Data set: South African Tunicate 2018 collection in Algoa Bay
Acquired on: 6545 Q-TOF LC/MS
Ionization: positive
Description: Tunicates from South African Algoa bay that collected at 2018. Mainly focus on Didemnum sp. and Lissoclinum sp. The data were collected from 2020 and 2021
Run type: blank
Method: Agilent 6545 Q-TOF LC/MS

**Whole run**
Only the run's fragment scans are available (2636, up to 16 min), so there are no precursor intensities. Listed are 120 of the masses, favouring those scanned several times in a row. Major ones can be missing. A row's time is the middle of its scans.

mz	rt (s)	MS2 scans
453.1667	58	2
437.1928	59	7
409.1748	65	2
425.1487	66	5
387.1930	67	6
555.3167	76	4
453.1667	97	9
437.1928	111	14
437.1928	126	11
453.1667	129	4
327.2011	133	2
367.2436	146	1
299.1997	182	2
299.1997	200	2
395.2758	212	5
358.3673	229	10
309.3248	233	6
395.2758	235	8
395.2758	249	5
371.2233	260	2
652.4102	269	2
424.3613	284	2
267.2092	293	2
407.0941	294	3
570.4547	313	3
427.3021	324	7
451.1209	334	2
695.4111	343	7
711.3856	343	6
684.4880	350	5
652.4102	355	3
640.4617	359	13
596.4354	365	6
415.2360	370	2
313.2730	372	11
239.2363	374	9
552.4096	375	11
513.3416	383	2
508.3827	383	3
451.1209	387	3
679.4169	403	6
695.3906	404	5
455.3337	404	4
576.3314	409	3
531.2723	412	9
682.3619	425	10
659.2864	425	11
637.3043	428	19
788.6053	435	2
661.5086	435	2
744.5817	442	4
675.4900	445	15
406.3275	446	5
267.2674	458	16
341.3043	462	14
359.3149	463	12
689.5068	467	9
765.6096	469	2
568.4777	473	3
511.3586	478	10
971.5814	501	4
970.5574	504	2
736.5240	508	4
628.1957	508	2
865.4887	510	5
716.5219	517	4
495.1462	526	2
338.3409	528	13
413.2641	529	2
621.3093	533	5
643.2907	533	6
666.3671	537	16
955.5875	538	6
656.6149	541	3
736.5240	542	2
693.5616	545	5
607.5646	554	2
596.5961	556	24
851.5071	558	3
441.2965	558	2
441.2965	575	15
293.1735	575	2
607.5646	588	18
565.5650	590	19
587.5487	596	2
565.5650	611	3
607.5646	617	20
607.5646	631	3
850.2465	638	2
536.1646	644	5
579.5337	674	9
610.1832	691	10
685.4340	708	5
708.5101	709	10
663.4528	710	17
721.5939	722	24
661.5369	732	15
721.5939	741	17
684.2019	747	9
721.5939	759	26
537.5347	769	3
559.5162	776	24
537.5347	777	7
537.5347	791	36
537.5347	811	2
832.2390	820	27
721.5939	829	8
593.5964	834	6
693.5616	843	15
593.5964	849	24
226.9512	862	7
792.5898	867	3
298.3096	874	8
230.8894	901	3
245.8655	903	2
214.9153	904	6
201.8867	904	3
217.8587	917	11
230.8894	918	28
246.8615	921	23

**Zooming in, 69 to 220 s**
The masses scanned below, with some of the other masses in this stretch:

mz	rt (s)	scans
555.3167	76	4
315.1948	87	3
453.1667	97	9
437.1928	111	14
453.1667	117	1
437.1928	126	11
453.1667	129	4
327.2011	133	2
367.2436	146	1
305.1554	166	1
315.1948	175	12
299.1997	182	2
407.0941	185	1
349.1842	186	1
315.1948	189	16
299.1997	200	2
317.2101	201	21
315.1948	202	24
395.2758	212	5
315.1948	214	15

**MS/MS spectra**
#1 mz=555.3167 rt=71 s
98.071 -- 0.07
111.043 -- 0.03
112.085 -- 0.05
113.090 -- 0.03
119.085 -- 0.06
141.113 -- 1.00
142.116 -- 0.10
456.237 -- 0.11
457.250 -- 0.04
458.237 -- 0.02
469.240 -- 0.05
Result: Small ions: 141.113 C6H13N4+, 119.085 C9H11+, 98.071 C4H8N3+. No formula scored well. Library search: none.

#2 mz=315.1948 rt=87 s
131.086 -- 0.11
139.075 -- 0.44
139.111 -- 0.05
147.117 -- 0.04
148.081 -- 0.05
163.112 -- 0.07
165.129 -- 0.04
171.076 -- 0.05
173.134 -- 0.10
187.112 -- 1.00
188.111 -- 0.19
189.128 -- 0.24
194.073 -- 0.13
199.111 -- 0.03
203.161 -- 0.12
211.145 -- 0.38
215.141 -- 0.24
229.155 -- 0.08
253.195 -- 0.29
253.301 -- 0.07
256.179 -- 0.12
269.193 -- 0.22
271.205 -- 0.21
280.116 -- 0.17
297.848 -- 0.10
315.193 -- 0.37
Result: [M+H]+ of C20H26O3; a weak lead is CC(C)c1ccc2c(c1)C(=O)CC1C(C)(C(=O)O)CCCC21C or something close to it. Estimated probability 0.57.
Candidates for C20H26O3 [M+H]+, with the chance of each:
  0.43 CC(C)c1ccc2c(c1)C(=O)CC1C(C)(C(=O)O)CCCC21C
  0.57 none of these
Peak assignments:
  139.075: C8H11O2+ (C12H16O lost)
  139.111: C9H15O+ (C11H12O2 lost)
  163.112: C11H15O+ (C9H12O2 lost)
  187.112: C13H15O+ (C7H12O2 lost)
  189.128: C13H17O+ (C7H10O2 lost)
  253.195: C19H25+ (CH2O3 lost)
  271.205: C19H27O+ (CO2 lost)
  315.193: C20H27O3+ (precursor)

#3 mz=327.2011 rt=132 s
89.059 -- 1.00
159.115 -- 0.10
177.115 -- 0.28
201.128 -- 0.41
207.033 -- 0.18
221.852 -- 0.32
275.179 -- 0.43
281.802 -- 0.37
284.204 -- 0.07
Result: Tentative composition C14H31O8+. May be an in-source fragment. Much of the strong signal is not assigned to this ion.

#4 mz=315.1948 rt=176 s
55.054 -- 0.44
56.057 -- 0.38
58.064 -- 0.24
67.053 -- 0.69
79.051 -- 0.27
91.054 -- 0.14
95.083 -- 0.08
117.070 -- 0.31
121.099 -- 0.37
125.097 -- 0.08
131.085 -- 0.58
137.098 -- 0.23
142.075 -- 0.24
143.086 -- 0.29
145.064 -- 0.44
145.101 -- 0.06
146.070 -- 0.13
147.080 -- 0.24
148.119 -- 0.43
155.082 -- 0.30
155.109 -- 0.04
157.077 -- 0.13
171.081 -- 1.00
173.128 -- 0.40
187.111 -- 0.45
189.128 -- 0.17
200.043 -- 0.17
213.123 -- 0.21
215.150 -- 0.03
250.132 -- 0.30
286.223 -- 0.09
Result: Likely formula C20H26O3 ([M+H]+, ion C20H27O3+). Estimated probability 0.90.
Candidates for C20H26O3 [M+H]+, with the chance of each:
  0.31 CC(C)c1ccc2c(c1)C(=O)CC1C(C)(C(=O)O)CCCC21C
  0.69 none of these
Peak assignments:
  55.054: C4H7+
  67.053: C5H7+
  91.054: C7H7+
  117.070: C9H9+ (C11H18O3 lost)
  125.097: C8H13O+ (C12H14O2 lost)
  131.085: C10H11+ (C10H16O3 lost)
  143.086: C11H11+ (C9H16O3 lost)
  145.064: C10H9O+ (C10H18O2 lost)
  145.101: C11H13+ (C9H14O3 lost)
  147.080: C10H11O+ (C10H16O2 lost)
  171.081: C12H11O+ (C8H16O2 lost)
  187.111: C13H15O+ (C7H12O2 lost)
  189.128: C13H17O+ (C7H10O2 lost)

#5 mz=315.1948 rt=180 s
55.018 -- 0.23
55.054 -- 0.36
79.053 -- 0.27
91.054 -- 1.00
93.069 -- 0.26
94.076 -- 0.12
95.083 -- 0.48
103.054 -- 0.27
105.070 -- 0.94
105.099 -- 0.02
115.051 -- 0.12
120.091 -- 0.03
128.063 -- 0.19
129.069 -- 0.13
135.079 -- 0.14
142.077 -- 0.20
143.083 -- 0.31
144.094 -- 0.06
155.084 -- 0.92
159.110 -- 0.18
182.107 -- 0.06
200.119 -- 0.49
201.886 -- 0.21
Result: Ion formula C20H27O3+; adduct and structure open. Estimated probability 0.99.
Peak assignments:
  55.018: C3H3O+
  55.054: C4H7+
  79.053: C6H7+
  91.054: C7H7+
  93.069: C7H9+
  103.054: C8H7+
  105.070: C8H9+
  128.063: C10H8+•
  129.069: C10H9+ (C10H18O3 lost)
  142.077: C11H10+•
  155.084: C12H11+ (C8H16O3 lost)
  200.119: C14H16O+•

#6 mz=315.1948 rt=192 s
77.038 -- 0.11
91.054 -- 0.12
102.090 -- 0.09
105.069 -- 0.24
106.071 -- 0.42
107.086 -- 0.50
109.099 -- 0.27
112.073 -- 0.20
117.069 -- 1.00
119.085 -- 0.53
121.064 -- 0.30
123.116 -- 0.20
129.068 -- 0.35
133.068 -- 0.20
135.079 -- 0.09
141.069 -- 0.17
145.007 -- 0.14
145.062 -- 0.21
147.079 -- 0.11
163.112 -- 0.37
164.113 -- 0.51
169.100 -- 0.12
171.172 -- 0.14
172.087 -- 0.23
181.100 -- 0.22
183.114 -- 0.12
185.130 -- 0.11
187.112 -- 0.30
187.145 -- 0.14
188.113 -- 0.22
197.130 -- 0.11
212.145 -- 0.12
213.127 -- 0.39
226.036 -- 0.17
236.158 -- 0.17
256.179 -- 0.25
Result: Ion formula C20H27O3+; adduct and structure open. Estimated probability 0.99.
Peak assignments:
  77.038: C6H5+
  91.054: C7H7+
  107.086: C8H11+
  117.069: C9H9+ (C11H18O3 lost)
  119.085: C9H11+ (C11H16O3 lost)
  121.064: C8H9O+ (C12H18O2 lost)
  123.116: C9H15+ (C11H12O3 lost)
  141.069: C11H9+ (C9H18O3 lost)
  163.112: C11H15O+ (C9H12O2 lost)
  169.100: C13H13+ (C7H14O3 lost)
  172.087: C12H12O+•
  181.100: C14H13+ (C6H14O3 lost)
  187.112: C13H15O+ (C7H12O2 lost)
  213.127: C15H17O+ (C5H10O2 lost)

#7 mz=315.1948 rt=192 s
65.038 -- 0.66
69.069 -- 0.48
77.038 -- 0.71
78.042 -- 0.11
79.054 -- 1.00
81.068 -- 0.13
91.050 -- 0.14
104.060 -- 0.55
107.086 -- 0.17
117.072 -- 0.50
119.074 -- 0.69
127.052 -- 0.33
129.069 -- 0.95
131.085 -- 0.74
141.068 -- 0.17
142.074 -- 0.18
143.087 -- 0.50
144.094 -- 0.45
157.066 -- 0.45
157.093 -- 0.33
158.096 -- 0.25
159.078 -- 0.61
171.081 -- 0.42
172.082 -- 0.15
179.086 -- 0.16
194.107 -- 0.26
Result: Ion formula C20H27O3+; adduct and structure open. Estimated probability 0.99.
Peak assignments:
  65.038: C5H5+
  69.069: C5H9+
  77.038: C6H5+
  79.054: C6H7+
  107.086: C8H11+
  129.069: C10H9+ (C10H18O3 lost)
  131.085: C10H11+ (C10H16O3 lost)
  144.094: C11H12+•
  171.081: C12H11O+ (C8H16O2 lost)

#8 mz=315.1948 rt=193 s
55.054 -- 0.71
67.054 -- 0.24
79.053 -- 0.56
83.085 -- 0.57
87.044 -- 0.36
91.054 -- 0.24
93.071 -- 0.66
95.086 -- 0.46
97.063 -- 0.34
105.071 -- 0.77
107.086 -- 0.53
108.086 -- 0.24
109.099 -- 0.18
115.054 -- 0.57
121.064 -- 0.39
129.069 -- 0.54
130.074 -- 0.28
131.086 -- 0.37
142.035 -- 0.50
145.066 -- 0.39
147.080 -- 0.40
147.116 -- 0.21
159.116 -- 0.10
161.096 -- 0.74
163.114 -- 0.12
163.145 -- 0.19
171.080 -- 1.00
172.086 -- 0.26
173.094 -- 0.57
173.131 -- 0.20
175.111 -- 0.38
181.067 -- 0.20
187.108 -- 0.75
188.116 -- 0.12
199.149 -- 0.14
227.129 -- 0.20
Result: Ion formula C20H27O3+; adduct and structure open. Estimated probability 0.99.
Peak assignments:
  55.054: C4H7+
  67.054: C5H7+
  83.085: C6H11+
  87.044: C4H7O2+
  91.054: C7H7+
  93.071: C7H9+
  95.086: C7H11+
  105.071: C8H9+
  107.086: C8H11+
  115.054: C9H7+
  121.064: C8H9O+ (C12H18O2 lost)
  129.069: C10H9+ (C10H18O3 lost)
  131.086: C10H11+ (C10H16O3 lost)
  147.080: C10H11O+ (C10H16O2 lost)
  159.116: C12H15+ (C8H12O3 lost)
  161.096: C11H13O+ (C9H14O2 lost)
  171.080: C12H11O+ (C8H16O2 lost)
  173.131: C13H17+ (C7H10O3 lost)
  175.111: C12H15O+ (C8H12O2 lost)

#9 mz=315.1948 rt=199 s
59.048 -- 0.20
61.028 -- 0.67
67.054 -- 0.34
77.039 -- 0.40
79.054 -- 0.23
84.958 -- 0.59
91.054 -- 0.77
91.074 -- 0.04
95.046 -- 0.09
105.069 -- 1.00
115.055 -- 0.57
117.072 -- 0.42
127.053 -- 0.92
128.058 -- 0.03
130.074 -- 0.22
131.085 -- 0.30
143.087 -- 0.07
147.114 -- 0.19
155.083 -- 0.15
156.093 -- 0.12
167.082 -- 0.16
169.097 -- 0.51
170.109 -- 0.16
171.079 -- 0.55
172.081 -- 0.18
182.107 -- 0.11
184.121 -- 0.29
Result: Ion formula C20H27O3+; adduct and structure open. Estimated probability 0.99.
Peak assignments:
  61.028: C2H5O2+
  67.054: C5H7+
  77.039: C6H5+
  79.054: C6H7+
  91.054: C7H7+
  105.069: C8H9+
  115.055: C9H7+
  127.053: C10H7+ (C10H20O3 lost)
  131.085: C10H11+ (C10H16O3 lost)
  156.093: C12H12+•
  170.109: C13H14+•

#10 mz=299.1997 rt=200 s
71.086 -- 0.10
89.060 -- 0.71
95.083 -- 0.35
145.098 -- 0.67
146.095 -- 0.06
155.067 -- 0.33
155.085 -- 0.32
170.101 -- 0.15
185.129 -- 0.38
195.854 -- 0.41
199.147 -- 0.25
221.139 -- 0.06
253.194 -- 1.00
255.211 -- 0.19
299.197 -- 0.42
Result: Tentative composition C20H27O2+.

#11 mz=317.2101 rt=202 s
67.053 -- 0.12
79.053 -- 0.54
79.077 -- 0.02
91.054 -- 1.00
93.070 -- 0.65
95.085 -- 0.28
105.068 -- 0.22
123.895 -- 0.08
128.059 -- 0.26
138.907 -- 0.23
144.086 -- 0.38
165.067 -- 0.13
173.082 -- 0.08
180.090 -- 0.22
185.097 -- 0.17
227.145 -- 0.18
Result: Ion formula C20H29O3+; adduct and structure open. Estimated probability 0.91.
Peak assignments:
  79.053: C6H7+
  91.054: C7H7+
  93.070: C7H9+
  95.085: C7H11+

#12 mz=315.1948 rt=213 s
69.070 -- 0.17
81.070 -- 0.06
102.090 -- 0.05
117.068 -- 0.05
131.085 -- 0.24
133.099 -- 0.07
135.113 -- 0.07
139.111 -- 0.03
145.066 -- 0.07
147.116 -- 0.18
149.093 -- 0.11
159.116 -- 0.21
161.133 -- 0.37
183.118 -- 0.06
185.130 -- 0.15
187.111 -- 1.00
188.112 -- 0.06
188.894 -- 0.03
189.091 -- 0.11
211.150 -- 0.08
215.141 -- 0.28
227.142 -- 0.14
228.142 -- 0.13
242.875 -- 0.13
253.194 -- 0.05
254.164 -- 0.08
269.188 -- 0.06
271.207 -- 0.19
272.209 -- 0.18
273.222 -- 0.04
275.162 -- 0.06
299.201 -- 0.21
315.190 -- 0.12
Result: Ion formula C20H27O3+; adduct and structure open. Estimated probability 1.00.
Candidates for C20H26O3 [M+H]+, with the chance of each:
  0.13 CC(C)c1ccc2c(c1)C(=O)CC1C(C)(C(=O)O)CCCC21C
  0.87 none of these
Peak assignments:
  69.070: C5H9+
  81.070: C6H9+
  131.085: C10H11+ (C10H16O3 lost)
  147.116: C11H15+ (C9H12O3 lost)
  159.116: C12H15+ (C8H12O3 lost)
  161.133: C12H17+ (C8H10O3 lost)
  187.111: C13H15O+ (C7H12O2 lost)
  189.091: C12H13O2+ (C8H14O lost)
  227.142: C16H19O+ (C4H8O2 lost)
  253.194: C19H25+ (CH2O3 lost)
  269.188: C19H25O+ (CH2O2 lost)

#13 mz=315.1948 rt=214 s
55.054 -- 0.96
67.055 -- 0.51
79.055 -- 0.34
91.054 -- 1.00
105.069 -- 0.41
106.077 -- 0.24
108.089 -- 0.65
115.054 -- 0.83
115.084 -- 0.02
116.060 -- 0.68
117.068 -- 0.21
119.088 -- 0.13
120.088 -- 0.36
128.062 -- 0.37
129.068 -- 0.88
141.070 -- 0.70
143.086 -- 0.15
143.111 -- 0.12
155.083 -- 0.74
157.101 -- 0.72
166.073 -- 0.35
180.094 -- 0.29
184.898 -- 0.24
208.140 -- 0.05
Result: Ion formula C20H27O3+; adduct and structure open. Estimated probability 0.98.
Peak assignments:
  55.054: C4H7+
  67.055: C5H7+
  79.055: C6H7+
  91.054: C7H7+
  105.069: C8H9+
  106.077: C8H10+•
  115.054: C9H7+
  128.062: C10H8+•
  141.070: C11H9+ (C9H18O3 lost)
  143.086: C11H11+ (C9H16O3 lost)
  157.101: C12H13+ (C8H14O3 lost)
  180.094: C14H12+•

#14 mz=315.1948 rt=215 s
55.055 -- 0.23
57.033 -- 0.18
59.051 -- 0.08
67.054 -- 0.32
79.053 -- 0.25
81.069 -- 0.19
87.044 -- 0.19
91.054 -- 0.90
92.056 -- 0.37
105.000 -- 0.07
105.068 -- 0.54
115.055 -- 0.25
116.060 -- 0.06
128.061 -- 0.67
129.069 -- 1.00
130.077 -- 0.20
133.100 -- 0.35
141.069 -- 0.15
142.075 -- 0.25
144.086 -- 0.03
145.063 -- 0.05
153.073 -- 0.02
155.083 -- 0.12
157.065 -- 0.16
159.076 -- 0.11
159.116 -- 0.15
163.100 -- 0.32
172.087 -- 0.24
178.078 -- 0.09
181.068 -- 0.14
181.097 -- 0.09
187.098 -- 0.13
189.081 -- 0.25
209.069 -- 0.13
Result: Ion formula C20H27O3+; adduct and structure open. Estimated probability 0.99.
Peak assignments:
  57.033: C3H5O+
  67.054: C5H7+
  87.044: C4H7O2+
  91.054: C7H7+
  115.055: C9H7+
  129.069: C10H9+ (C10H18O3 lost)
  130.077: C10H10+•
  133.100: C10H13+ (C10H14O3 lost)
  157.065: C11H9O+ (C9H18O2 lost)
  159.116: C12H15+ (C8H12O3 lost)
  172.087: C12H12O+•

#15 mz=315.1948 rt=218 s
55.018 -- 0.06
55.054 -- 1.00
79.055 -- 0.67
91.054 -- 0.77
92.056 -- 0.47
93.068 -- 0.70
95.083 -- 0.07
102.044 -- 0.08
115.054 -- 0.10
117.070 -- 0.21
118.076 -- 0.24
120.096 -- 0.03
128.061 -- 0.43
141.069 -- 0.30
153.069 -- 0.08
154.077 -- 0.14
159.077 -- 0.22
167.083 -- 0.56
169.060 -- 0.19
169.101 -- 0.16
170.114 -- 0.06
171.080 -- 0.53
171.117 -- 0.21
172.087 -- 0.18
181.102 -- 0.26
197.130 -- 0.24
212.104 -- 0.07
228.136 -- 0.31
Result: Ion formula C20H27O3+; adduct and structure open. Estimated probability 0.93.
Candidates for C20H26O3 [M+H]+, with the chance of each:
  0.13 6-OxiraneBoldenone(MixtureofDiastereomers), CC12C=CC(=O)C=C1C1(CO1)CC1C2CCC2(C)C(O)CCC12
  0.06 C#CC1(O)CCC2C3CCC4=CC(=O)CCC4(O)C3CCC21C
  0.81 none of these
Peak assignments:
  55.018: C3H3O+
  55.054: C4H7+
  79.055: C6H7+
  91.054: C7H7+
  115.054: C9H7+
  117.070: C9H9+ (C11H18O3 lost)
  141.069: C11H9+ (C9H18O3 lost)
  154.077: C12H10+•
  169.101: C13H13+ (C7H14O3 lost)
  171.080: C12H11O+ (C8H16O2 lost)
  171.117: C13H15+ (C7H12O3 lost)
  181.102: C14H13+ (C6H14O3 lost)

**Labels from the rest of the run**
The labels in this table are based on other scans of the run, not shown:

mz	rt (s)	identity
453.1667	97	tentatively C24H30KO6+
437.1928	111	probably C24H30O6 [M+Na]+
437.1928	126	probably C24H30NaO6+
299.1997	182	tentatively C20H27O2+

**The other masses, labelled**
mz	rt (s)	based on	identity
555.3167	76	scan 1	unassigned
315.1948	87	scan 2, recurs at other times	tentatively CC(C)c1ccc2c(c1)C(=O)CC1C(C)(C(=O)O)CCCC21C or an isomer, C20H26O3 [M+H]+ (perhaps background, or a peak's tail)
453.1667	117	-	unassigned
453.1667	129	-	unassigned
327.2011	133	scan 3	tentatively C14H31O8+ (the spectrum may be mixed)
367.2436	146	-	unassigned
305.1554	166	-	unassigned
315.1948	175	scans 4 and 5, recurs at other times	probably C20H26O3 [M+H]+ (perhaps background, or a peak's tail)
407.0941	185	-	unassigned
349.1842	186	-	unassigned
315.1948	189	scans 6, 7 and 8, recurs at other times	C20H27O3+ (perhaps background, or a peak's tail)
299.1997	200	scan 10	tentatively C20H27O2+
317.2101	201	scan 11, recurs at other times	C20H29O3+ (perhaps background, or a peak's tail)
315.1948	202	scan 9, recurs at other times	C20H27O3+ (perhaps background, or a peak's tail)
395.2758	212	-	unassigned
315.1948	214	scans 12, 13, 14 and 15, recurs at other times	C20H27O3+ (perhaps background, or a peak's tail)